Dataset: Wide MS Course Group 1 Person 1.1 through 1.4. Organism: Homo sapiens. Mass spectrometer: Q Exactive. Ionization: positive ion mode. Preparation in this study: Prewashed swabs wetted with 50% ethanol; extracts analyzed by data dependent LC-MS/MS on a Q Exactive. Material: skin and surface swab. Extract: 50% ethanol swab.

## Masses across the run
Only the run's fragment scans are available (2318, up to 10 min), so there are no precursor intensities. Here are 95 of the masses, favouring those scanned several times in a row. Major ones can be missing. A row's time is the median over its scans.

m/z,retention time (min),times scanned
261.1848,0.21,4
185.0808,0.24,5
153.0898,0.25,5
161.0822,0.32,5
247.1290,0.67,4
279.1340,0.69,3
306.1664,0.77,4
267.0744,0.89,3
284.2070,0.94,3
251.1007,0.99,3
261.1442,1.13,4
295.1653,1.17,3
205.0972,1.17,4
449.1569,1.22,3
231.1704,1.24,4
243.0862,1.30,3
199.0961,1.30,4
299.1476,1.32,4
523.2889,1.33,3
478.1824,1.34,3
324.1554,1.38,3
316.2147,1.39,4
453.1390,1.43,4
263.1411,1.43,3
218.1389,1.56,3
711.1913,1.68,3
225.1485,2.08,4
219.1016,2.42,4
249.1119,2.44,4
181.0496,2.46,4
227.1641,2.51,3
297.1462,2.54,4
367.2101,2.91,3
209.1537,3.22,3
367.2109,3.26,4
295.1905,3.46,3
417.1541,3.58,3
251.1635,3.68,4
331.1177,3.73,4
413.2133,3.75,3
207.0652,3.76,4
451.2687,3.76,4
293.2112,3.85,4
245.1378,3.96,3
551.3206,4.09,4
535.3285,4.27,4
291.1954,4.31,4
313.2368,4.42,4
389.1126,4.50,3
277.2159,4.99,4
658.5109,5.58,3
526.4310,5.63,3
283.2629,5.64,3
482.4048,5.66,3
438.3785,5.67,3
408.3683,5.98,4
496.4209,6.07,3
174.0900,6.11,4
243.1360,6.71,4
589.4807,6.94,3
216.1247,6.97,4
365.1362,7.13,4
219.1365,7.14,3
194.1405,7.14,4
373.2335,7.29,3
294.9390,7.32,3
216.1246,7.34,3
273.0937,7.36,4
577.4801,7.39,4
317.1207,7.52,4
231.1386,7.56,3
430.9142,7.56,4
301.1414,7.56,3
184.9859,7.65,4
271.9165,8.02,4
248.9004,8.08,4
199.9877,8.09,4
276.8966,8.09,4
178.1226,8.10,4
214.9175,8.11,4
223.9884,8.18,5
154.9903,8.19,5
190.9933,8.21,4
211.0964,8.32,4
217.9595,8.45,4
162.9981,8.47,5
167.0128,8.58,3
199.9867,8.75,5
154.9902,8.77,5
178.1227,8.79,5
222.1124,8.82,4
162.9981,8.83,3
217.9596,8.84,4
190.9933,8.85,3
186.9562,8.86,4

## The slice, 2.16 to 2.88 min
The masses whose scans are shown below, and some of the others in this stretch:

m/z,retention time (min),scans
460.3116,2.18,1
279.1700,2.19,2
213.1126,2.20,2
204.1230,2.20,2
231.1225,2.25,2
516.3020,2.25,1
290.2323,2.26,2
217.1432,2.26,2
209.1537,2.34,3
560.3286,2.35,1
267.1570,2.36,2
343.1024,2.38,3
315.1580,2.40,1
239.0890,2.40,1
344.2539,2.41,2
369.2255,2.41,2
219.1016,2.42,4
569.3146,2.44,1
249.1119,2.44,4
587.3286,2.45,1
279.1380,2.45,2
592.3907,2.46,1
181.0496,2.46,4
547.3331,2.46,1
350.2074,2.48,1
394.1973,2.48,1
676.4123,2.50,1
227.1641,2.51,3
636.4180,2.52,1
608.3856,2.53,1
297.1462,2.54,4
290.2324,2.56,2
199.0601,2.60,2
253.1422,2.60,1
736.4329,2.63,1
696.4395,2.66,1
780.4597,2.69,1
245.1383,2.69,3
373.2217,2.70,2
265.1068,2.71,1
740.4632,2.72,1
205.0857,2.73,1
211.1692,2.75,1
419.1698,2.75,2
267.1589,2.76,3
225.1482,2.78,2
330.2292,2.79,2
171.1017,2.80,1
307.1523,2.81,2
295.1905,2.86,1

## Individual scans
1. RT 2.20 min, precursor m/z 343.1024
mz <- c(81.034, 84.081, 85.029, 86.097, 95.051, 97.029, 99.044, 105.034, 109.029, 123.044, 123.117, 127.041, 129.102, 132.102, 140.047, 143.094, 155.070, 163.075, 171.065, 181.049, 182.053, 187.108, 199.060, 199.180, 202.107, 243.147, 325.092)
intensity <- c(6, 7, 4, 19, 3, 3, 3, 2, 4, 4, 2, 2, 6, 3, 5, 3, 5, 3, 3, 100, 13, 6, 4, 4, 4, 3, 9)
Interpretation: Mass differences fit C6H10O5 to 181.049. Fragments with one fitting formula: 129.102 C6H13N2O+, 86.097 C5H12N+, 84.081 C5H10N+, 81.034 C5H5O+. Possible markers: 86.097 (leucine or isoleucine immonium).

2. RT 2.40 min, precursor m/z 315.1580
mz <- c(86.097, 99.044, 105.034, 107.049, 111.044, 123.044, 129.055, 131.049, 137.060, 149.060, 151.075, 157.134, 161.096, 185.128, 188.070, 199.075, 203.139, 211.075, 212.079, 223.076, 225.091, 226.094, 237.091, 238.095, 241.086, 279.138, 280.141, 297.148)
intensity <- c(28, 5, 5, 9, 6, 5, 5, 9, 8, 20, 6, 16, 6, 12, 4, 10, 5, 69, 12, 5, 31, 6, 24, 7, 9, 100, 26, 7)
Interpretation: Mass differences fit 2 H2O to 279.138. Fragments with one fitting formula: 123.044 C7H7O2+, 111.044 C6H7O2+, 107.049 C7H7O+, 99.044 C5H7O2+, 86.097 C5H12N+. Possible markers: 86.097 (leucine or isoleucine immonium).

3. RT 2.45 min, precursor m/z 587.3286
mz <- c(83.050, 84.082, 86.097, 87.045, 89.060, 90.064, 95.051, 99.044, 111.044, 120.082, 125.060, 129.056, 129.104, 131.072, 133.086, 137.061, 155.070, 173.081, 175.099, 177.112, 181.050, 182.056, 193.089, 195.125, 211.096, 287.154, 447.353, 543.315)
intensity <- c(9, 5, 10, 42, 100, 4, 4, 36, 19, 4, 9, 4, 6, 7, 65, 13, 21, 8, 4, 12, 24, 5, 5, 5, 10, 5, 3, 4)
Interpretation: Fragments with one fitting formula: 133.086 C6H13O3+, 125.060 C7H9O2+, 111.044 C6H7O2+, 99.044 C5H7O2+, 89.060 C4H9O2+, 87.045 C4H7O2+, 86.097 C5H12N+, 83.050 C5H7O+. Possible markers: 133.086 (polyethylene glycol unit), 89.060 (polyethylene glycol unit).

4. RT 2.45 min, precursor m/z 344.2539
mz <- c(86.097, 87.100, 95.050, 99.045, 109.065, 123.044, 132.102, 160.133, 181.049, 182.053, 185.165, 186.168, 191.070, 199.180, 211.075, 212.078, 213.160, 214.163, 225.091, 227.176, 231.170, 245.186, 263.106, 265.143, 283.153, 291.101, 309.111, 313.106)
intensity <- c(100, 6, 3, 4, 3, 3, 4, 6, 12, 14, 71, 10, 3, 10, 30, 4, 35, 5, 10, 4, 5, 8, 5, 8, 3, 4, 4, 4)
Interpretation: [M+H]+ of C17H33N3O4; a weak lead is Val-Leu-Ile, CCC(C)C(NC(=O)C(CC(C)C)NC(=O)C(N)C(C)C)C(=O)O or something close to it. Confidence 0.50.
Fragment ions: 86.097 C5H12N+; 132.102 C6H14NO2+; 160.133 C8H18NO2+; 181.049 C9H9O4+; 185.165 C10H21N2O+; 199.180 C11H23N2O+; 213.160 C11H21N2O2+; 231.170 C11H23N2O3+; 245.186 C12H25N2O3+

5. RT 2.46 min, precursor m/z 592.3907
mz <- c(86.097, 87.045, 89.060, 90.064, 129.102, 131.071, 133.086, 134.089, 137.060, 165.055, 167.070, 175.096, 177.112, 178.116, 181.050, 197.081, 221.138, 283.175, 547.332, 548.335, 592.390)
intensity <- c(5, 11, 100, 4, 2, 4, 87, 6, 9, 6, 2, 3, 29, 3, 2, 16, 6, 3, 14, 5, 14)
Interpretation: C26H58NO13+; most likely C26H54O13 as [M+NH4]+. No structure assigned. Confidence 0.76. Class: Organooxygen compounds.
Chance of each structure for C26H54O13 [M+NH4]+: CCOCCOCCOCCOCCOCCOCCOCCOCCOCCOCCOCCOCCO, p=43%; OCCOCCOCCOCCOCCOCCCCOCCOCCOCCOCCOCCOCCO, p=5%; something else, p=52%
Fragment ions: 87.045 C4H7O2+; 89.060 C4H9O2+; 133.086 C6H13O3+; 137.060 C8H9O2+; 165.055 C9H9O3+; 177.112 C8H17O4+; 197.081 C10H13O4+; 221.138 C10H21O5+; 547.332 C24H51O13+; 592.390 C26H58NO13+ (precursor)

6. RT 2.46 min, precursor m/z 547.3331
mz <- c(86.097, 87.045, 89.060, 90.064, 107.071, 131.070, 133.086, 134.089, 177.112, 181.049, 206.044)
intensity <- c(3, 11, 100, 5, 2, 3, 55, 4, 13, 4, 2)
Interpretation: Likely dodecaethylene glycol, OCCOCCOCCOCCOCCOCCOCCOCCOCCOCCOCCOCCO (C24H50O13, [M+H]+). Confidence 0.83. Class: Organooxygen compounds.
Chance of each structure for C24H50O13 [M+H]+: dodecaethylene glycol, OCCOCCOCCOCCOCCOCCOCCOCCOCCOCCOCCOCCO, p=83%; something else, p=17%
Fragment ions: 87.045 C4H7O2+; 89.060 C4H9O2+ (piece *CCOCCO); 133.086 C6H13O3+ (piece *CCOCCOCCO); 177.112 C8H17O4+ (piece *CCOCCOCCOCCO)

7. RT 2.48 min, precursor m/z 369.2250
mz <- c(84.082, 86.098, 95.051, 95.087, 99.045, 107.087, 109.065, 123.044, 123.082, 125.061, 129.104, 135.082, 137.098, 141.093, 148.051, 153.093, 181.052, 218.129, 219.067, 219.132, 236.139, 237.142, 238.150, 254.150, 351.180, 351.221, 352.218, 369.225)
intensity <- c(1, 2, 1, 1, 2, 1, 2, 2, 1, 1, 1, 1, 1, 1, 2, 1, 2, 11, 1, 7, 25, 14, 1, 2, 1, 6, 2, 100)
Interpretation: Ion formula probably C20H33O6+. A better scan would help confirm this.

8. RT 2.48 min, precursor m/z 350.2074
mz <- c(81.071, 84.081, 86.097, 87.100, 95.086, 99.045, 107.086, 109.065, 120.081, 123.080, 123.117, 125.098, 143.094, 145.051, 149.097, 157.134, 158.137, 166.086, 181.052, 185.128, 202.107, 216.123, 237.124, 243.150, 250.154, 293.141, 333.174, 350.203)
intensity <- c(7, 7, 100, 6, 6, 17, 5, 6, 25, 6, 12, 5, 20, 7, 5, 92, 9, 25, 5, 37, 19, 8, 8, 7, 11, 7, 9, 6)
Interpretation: Ion formula probably C18H28N3O4+. Confidence 0.57.
Chance of each structure for C18H27N3O4 [M+H]+: Ile-Ala-Phe, CCC(C)C(N)C(=O)NC(C)C(=O)NC(Cc1ccccc1)C(=O)O, p=14%; Leu-Ala-Phe, CC(C)CC(N)C(=O)NC(C)C(=O)NC(Cc1ccccc1)C(=O)O, p=11%; Ala-Leu-Phe, CC(C)CC(NC(=O)C(C)N)C(=O)NC(Cc1ccccc1)C(=O)O, p=9%; Ala-Ile-Phe, CCC(C)C(NC(=O)C(C)N)C(=O)NC(Cc1ccccc1)C(=O)O, p=8%; something else, p=58%
Fragment ions: 81.071 C6H9+; 84.081 C5H10N+; 86.097 C5H12N+; 95.086 C7H11+; 99.045 C5H7O2+; 107.086 C8H11+; 109.065 C7H9O+; 120.081 C8H10N+; 123.080 C8H11O+; 123.117 C9H15+; 149.097 C10H13O+; 157.134 C8H17N2O+; 166.086 C9H12NO2+; 185.128 C9H17N2O2+; 202.107 C9H16NO4+; 216.123 C10H18NO4+; 237.124 C12H17N2O3+; 243.150 C15H19N2O+; 250.154 C13H20N3O2+; 350.203 C18H28N3O4+ (precursor)

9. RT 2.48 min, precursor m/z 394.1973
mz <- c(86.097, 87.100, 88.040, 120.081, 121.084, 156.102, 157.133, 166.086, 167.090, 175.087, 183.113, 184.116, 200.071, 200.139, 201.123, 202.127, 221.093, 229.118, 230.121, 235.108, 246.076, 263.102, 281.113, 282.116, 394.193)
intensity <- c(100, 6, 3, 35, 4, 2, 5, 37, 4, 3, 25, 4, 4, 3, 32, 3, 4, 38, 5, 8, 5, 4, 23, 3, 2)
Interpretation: C19H28N3O6+; most likely C19H27N3O6 as [M+H]+. No structure assigned. Confidence 0.99.
Fragment ions: 86.097 C5H12N+; 120.081 C8H10N+; 157.133 C8H17N2O+; 166.086 C9H12NO2+; 183.113 C9H15N2O2+; 200.071 C12H10NO2+; 201.123 C9H17N2O3+; 229.118 C10H17N2O4+; 235.108 C12H15N2O3+; 246.076 C13H12NO4+; 281.113 C13H17N2O5+; 394.193 C19H28N3O6+ (precursor)

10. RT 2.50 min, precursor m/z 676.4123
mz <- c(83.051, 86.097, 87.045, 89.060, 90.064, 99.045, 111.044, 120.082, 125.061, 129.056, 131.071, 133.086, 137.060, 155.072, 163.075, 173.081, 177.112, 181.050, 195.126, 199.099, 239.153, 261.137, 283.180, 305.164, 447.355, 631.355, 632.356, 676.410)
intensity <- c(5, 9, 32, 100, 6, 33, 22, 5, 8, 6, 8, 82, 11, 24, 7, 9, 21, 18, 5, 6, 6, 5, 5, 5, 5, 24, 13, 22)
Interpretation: Ion formula probably C30H62NO15+. Confidence 0.59.
Fragment ions: 87.045 C4H7O2+; 89.060 C4H9O2+; 99.045 C5H7O2+; 111.044 C6H7O2+; 131.071 C6H11O3+; 133.086 C6H13O3+; 137.060 C8H9O2+; 155.072 C11H9N+•; 163.075 C10H11O2+; 173.081 C8H13O4+; 177.112 C8H17O4+; 181.050 C9H9O4+; 631.355 C28H55O15+; 676.410 C30H62NO15+ (precursor)

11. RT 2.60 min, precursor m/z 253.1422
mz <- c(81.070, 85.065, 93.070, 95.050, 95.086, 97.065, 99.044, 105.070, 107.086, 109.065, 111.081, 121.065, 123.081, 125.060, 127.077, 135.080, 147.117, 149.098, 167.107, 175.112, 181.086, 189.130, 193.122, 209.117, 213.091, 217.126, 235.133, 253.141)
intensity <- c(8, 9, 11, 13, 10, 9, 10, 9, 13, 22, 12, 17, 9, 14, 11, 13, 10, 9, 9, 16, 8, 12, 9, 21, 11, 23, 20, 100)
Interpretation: Mass differences fit H2O to 235.133, C2H4O2 to 193.122. Fragments with one fitting formula: 147.117 C11H15+, 135.080 C9H11O+, 125.060 C7H9O2+, 123.081 C8H11O+, 121.065 C8H9O+, 111.081 C7H11O+, 109.065 C7H9O+, 107.086 C8H11+, 105.070 C8H9+, 99.044 C5H7O2+, 97.065 C6H9O+, 95.086 C7H11+, 95.050 C6H7O+, 93.070 C7H9+, 85.065 C5H9O+, 81.070 C6H9+.

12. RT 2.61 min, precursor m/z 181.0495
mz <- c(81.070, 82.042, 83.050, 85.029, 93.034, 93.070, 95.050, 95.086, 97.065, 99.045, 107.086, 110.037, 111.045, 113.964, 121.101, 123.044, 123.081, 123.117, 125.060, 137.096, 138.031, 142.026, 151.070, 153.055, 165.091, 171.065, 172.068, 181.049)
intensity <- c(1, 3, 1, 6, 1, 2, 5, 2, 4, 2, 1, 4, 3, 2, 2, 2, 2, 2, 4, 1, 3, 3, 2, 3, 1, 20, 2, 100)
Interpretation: Tentatively Syringic acid, COc1cc(C(=O)O)cc(OC)c1O (C9H10O5, [M+H-H2O]+). Confidence 0.57.
Chance of each structure for C9H10O5 [M+H-H2O]+: Syringic acid, COc1cc(C(=O)O)cc(OC)c1O, p=57%; 3-Hydroxy-4,5-dimethoxybenzoic acid, COc1cc(C(=O)O)cc(O)c1OC, p=4%; something else, p=39%
Fragment ions: 81.070 C6H9+; 83.050 C5H7O+; 85.029 C4H5O2+; 93.034 C6H5O+; 93.070 C7H9+; 95.050 C6H7O+; 97.065 C6H9O+; 99.045 C5H7O2+; 110.037 C6H6O2+•; 111.045 C6H7O2+; 123.044 C7H7O2+; 125.060 C7H9O2+; 138.031 C7H6O3+•; 142.026 C6H6O4+•; 153.055 C8H9O3+; 181.049 C9H9O4+ (precursor)

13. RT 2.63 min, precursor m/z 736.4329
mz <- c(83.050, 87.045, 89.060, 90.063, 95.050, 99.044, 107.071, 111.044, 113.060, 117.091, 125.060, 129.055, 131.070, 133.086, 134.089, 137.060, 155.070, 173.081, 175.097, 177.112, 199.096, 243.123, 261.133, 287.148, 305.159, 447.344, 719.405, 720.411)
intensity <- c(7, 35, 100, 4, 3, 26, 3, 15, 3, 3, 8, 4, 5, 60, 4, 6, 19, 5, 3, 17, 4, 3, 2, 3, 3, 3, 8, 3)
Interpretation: C32H66NO17+; most likely C32H62O17 as [M+NH4]+. No structure assigned. Confidence 0.87.
Chance of each structure for C32H62O17 [M+NH4]+: OCCOCCOCCOCCOCCOCCOCCOC1COC2C(OCCOCCOCCOCCOCCOCCO)COC12 (in silico), p=12%; something else, p=88%
Fragment ions: 83.050 C5H7O+; 87.045 C4H7O2+; 89.060 C4H9O2+; 99.044 C5H7O2+; 111.044 C6H7O2+; 125.060 C7H9O2+; 129.055 C6H9O3+; 131.070 C6H11O3+; 133.086 C6H13O3+; 137.060 C8H9O2+; 155.070 C8H11O3+; 173.081 C8H13O4+; 177.112 C8H17O4+; 199.096 C10H15O4+; 719.405 C32H63O17+

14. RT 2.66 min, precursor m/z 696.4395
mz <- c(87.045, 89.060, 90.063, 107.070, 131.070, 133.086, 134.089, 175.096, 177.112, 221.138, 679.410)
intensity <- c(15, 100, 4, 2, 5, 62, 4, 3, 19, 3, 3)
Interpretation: Likely HO-PEG15-OH, OCCOCCOCCOCCOCCOCCOCCOCCOCCOCCOCCOCCOCCOCCOCCO (C30H62O16, [M+NH4]+). Confidence 0.89. Class: Organooxygen compounds.
Chance of each structure for C30H62O16 [M+NH4]+: HO-PEG15-OH, OCCOCCOCCOCCOCCOCCOCCOCCOCCOCCOCCOCCOCCOCCOCCO, p=89%; something else, p=11%
Fragment ions: 87.045 C4H7O2+; 89.060 C4H9O2+ (piece *CCOCCO); 131.070 C6H11O3+; 133.086 C6H13O3+ (piece *CCOCCOCCO); 177.112 C8H17O4+ (piece *CCOCCOCCOCCO)

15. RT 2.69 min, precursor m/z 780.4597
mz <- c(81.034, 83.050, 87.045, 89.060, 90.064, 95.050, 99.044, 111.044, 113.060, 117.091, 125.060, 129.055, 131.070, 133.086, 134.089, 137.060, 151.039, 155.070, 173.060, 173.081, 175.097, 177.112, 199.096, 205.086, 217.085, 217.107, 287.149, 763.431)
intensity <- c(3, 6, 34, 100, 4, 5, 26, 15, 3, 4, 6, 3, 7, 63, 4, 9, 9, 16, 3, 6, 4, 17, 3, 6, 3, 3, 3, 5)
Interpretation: Fragments with one fitting formula: 133.086 C6H13O3+, 131.070 C6H11O3+, 125.060 C7H9O2+, 111.044 C6H7O2+, 99.044 C5H7O2+, 89.060 C4H9O2+, 87.045 C4H7O2+, 83.050 C5H7O+. Possible markers: 133.086 (polyethylene glycol unit), 89.060 (polyethylene glycol unit).

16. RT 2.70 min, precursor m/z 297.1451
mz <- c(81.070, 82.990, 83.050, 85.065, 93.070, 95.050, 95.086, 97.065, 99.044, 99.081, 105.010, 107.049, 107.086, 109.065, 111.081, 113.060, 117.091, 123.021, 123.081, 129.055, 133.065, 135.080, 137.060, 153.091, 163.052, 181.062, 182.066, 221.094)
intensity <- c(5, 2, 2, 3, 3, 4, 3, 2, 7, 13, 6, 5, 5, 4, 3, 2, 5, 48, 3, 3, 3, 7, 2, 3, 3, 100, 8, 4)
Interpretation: Ranked ion formulas (unconfirmed): C12H26O6P+, score 0.63. Top candidate: [M+H]+ of C12H25O6P. Assuming C12H26O6P+: fragments: 221.094 C9H18O4P+, 181.062 C6H14O4P+, 135.080 C9H11O+, 123.021 C3H8O3P+, 117.091 C6H13O2+, 107.086 C8H11+, 107.049 C7H7O+, 99.081 C6H11O+, 99.044 C5H7O2+, 81.070 C6H9+.

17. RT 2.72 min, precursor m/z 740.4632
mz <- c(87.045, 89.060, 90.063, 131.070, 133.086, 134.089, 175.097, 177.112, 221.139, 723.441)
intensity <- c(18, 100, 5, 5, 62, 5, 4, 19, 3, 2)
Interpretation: Likely HO-PEG16-OH, OCCOCCOCCOCCOCCOCCOCCOCCOCCOCCOCCOCCOCCOCCOCCOCCO (C32H66O17, [M+NH4]+). Confidence 0.84. Class: Organooxygen compounds.
Chance of each structure for C32H66O17 [M+NH4]+: HO-PEG16-OH, OCCOCCOCCOCCOCCOCCOCCOCCOCCOCCOCCOCCOCCOCCOCCOCCO, p=84%; something else, p=16%
Fragment ions: 87.045 C4H7O2+; 89.060 C4H9O2+ (piece *CCOCCO); 131.070 C6H11O3+; 133.086 C6H13O3+ (piece *CCOCCOCCO); 177.112 C8H17O4+ (piece *CCOCCOCCOCCO)

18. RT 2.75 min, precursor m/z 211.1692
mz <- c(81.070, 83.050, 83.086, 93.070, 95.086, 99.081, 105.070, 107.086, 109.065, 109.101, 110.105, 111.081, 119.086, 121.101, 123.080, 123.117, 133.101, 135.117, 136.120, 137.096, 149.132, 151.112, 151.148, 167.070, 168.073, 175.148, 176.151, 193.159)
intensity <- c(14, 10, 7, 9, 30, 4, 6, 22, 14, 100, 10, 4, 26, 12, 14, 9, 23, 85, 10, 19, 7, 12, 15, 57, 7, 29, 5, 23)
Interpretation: C13H23O2+; most likely C13H22O2 as [M+H]+. No structure assigned. Confidence 0.82.
Fragment ions: 81.070 C6H9+; 83.050 C5H7O+; 83.086 C6H11+; 93.070 C7H9+; 95.086 C7H11+; 99.081 C6H11O+; 105.070 C8H9+; 107.086 C8H11+; 109.065 C7H9O+; 109.101 C8H13+; 111.081 C7H11O+; 121.101 C9H13+; 123.080 C8H11O+; 123.117 C9H15+; 133.101 C10H13+; 135.117 C10H15+; 137.096 C9H13O+; 149.132 C11H17+; 151.112 C10H15O+; 151.148 C11H19+; 175.148 C13H19+; 193.159 C13H21O+

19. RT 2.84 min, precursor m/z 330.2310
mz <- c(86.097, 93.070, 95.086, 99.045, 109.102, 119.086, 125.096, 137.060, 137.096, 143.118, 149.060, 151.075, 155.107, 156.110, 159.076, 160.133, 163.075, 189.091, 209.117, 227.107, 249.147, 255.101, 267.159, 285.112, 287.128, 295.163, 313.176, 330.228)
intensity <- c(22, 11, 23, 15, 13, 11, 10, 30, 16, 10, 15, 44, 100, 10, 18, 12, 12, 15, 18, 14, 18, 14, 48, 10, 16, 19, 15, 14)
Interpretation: Fragments with one fitting formula: 143.118 C7H15N2O+, 125.096 C8H13O+, 119.086 C9H11+, 109.102 C8H13+, 99.045 C5H7O2+, 95.086 C7H11+, 93.070 C7H9+, 86.097 C5H12N+. Possible markers: 86.097 (leucine or isoleucine immonium).

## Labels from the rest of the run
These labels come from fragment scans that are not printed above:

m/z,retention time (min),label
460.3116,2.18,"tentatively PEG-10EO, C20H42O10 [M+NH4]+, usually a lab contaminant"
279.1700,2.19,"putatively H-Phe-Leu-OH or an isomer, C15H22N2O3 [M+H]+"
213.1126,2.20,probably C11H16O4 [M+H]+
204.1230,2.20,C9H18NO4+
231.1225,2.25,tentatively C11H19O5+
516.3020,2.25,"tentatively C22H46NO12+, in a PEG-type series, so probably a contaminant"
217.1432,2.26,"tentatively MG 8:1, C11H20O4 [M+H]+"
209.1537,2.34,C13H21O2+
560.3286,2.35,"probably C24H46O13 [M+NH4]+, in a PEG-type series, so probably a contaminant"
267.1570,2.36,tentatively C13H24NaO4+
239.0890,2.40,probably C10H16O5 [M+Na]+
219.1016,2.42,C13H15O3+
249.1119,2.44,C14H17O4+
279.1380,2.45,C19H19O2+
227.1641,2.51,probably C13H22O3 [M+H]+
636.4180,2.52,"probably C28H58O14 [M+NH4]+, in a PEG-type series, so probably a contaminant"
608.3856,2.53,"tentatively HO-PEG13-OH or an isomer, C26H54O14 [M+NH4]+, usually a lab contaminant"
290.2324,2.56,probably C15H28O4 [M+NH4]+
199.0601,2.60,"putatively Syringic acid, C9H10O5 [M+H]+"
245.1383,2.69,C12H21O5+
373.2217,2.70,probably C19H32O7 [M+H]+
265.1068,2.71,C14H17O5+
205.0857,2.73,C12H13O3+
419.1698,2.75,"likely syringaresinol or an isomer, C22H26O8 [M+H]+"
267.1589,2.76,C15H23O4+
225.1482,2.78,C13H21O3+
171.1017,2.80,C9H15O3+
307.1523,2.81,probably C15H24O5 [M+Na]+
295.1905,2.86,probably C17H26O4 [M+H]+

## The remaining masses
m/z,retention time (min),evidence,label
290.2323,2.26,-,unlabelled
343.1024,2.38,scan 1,unlabelled
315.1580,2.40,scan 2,unlabelled
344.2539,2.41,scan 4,"tentatively Val-Leu-Ile or an isomer, C17H33N3O4 [M+H]+"
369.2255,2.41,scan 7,tentatively C20H33O6+
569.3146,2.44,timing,"probably [M+Na]+ of the molecule that gives 547.3331 (likely dodecaethylene glycol), usually a lab contaminant"
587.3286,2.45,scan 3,unlabelled
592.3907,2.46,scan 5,"probably C26H54O13 [M+NH4]+, in a PEG-type series, so probably a contaminant"
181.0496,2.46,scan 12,"tentatively Syringic acid, C9H10O5 [M+H-H2O]+"
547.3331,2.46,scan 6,"likely dodecaethylene glycol, C24H50O13 [M+H]+, usually a lab contaminant"
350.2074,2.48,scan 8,tentatively C18H28N3O4+
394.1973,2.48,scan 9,probably C19H27N3O6 [M+H]+
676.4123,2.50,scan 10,tentatively C30H62NO15+
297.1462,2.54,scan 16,unlabelled
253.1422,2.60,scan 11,unlabelled
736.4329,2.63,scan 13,"probably C32H62O17 [M+NH4]+, in a PEG-type series, so probably a contaminant"
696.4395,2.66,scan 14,"likely HO-PEG15-OH, C30H62O16 [M+NH4]+, usually a lab contaminant"
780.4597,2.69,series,"probably a PEG-type polymer or detergent, in a series with steps of C2H4O"
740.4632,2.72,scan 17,"likely HO-PEG16-OH, C32H66O17 [M+NH4]+, usually a lab contaminant"
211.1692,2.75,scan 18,probably C13H22O2 [M+H]+
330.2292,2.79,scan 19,unlabelled

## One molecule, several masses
- At 2.46 min, 2 masses probably come from one molecule, likely dodecaethylene glycol (C24H50O13), usually a lab contaminant: 547.3331 [M+H]+ and 569.3146 [M+Na]+.